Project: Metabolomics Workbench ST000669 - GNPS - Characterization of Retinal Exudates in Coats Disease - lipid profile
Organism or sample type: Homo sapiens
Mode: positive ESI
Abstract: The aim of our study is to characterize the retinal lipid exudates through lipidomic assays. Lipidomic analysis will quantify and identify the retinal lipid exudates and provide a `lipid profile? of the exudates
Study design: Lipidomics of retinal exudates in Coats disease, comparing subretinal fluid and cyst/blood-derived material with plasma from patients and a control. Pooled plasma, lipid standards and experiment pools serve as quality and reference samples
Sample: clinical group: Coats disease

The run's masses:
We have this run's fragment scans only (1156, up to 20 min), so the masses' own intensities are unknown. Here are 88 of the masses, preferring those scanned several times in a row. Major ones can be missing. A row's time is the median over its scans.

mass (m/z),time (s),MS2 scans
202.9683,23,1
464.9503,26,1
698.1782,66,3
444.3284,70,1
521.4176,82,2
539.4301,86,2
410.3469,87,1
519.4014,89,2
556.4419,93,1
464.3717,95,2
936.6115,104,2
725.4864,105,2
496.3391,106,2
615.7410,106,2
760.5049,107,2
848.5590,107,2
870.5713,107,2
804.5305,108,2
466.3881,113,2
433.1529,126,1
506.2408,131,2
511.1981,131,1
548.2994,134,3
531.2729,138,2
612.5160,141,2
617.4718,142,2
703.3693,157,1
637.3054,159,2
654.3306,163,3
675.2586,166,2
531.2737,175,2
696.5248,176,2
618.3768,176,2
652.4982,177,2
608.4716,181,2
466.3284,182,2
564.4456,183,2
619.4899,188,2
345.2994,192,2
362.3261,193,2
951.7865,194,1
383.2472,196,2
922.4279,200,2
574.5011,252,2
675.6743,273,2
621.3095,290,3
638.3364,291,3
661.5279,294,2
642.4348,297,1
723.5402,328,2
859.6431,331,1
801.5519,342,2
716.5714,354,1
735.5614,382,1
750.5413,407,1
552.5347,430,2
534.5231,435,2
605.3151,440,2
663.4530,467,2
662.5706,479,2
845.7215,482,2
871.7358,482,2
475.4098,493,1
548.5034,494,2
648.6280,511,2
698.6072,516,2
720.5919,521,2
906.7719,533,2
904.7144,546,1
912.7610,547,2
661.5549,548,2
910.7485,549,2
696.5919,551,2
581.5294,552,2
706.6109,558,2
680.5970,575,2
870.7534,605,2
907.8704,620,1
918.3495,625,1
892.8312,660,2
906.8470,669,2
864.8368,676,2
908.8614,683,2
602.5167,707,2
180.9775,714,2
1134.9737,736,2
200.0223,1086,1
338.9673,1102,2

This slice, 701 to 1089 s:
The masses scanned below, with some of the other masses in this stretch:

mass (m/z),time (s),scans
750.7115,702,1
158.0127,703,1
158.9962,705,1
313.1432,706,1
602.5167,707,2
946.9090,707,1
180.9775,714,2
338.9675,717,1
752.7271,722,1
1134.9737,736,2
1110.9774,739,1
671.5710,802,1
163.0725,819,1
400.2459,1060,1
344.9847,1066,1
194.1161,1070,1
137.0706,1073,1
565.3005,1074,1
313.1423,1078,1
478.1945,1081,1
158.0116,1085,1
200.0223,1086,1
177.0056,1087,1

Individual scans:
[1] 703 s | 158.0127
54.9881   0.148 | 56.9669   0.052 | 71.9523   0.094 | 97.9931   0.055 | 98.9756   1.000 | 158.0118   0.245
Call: Likely inorganic or metal-containing ion.

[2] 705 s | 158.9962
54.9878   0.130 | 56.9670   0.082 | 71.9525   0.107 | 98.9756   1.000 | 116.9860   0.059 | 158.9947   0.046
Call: Likely inorganic or metal-containing ion.

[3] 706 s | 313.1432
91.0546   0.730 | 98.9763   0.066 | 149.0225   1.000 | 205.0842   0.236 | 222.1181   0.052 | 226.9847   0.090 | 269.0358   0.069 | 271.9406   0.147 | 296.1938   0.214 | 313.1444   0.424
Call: Ion formula probably C19H21O4+. The call may need more than this one scan.
Fragment ions: 91.0546 C7H7+ | 149.0225 C8H5O3+ | 313.1444 precursor
Candidates for C19H20O4 [M+H]+, with the chance of each: Benzyl butyl phthalate, CCCCOC(=O)c1ccccc1C(=O)OCc1ccccc1 (48%) | none of these (52%)

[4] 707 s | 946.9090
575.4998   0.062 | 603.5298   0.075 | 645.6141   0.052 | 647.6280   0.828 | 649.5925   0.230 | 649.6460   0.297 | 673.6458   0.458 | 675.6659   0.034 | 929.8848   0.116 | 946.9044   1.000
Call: Neutral losses: NH3 to 929.8848. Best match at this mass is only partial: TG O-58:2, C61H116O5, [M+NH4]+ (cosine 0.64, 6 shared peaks).

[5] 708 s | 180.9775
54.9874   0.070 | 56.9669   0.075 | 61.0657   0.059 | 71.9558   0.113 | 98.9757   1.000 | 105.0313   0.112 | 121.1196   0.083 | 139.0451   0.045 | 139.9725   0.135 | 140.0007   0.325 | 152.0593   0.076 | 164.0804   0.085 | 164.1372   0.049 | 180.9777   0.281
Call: Likely inorganic or metal-containing ion. A better scan would help confirm this.

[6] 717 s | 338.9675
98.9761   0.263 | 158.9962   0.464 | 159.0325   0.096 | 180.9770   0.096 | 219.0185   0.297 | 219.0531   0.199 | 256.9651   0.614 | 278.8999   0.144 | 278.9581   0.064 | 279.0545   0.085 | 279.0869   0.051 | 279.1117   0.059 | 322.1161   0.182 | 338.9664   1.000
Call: Likely inorganic or metal-containing ion.

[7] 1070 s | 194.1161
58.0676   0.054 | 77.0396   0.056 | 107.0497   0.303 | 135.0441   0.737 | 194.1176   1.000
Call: Tentatively (4-carboxyphenyl)methyl-trimethylazanium, C[N+](C)(C)Cc1ccc(C(=O)O)cc1 (C11H16NO2, [M]+).
Fragment ions: 77.0396 C6H5+ | 107.0497 C7H7O+ | 135.0441 C8H7O2+ | 194.1176 precursor
Candidates for C11H16NO2 [M]+, with the chance of each: (4-carboxyphenyl)methyl-trimethylazanium, C[N+](C)(C)Cc1ccc(C(=O)O)cc1 (56%) | (3-carboxyphenyl)methyl-trimethylazanium, C[N+](C)(C)Cc1cccc(C(=O)O)c1 (6%) | none of these (38%)

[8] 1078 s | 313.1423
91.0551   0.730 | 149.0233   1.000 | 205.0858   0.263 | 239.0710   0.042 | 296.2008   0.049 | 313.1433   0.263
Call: Likely Benzyl butyl phthalate, CCCCOC(=O)c1ccccc1C(=O)OCc1ccccc1 or a close isomer (C19H20O4, [M+H]+).
Fragment ions: 91.0551 C7H7+ | 149.0233 C8H5O3+ | 205.0858 C12H13O3+ | 239.0710 C15H11O3+ | 313.1433 precursor
Candidates for C19H20O4 [M+H]+, with the chance of each: Benzyl butyl phthalate, CCCCOC(=O)c1ccccc1C(=O)OCc1ccccc1 (45%) | none of these (55%)

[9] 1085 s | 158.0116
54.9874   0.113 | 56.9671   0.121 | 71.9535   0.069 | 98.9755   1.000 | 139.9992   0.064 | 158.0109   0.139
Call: Likely inorganic or metal-containing ion.

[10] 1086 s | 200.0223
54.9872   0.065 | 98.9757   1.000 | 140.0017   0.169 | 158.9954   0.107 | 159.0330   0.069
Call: Reads as calcium adduct ion (CaC6H10NO4+).

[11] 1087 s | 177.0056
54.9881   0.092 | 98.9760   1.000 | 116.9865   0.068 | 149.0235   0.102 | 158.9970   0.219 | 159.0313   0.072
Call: Likely metal adduct ion.

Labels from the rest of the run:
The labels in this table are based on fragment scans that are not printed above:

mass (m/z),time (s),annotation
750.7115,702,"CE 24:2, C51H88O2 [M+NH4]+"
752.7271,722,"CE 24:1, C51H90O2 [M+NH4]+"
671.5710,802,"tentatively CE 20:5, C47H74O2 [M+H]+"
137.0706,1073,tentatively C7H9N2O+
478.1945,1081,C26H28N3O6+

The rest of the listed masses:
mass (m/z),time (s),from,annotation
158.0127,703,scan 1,probably an inorganic or metal-containing ion
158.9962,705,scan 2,probably an inorganic or metal-containing ion
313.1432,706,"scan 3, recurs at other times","tentatively C19H21O4+ (perhaps background, or a peak's tail)"
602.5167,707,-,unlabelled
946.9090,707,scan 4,unlabelled
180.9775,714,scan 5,probably an inorganic or metal-containing ion
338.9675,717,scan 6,probably an inorganic or metal-containing ion
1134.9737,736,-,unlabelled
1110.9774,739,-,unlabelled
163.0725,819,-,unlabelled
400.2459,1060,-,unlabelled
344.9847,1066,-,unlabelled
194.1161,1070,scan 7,"tentatively (4-carboxyphenyl)methyl-trimethylazanium, C11H16NO2 [M]+, usually a lab contaminant"
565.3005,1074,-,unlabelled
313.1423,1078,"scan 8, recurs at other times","likely Benzyl butyl phthalate or an isomer, C19H20O4 [M+H]+, usually a lab contaminant (perhaps background, or a peak's tail)"
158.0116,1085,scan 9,probably an inorganic or metal-containing ion
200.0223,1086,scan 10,probably a calcium adduct ion
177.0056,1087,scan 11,probably a metal adduct ion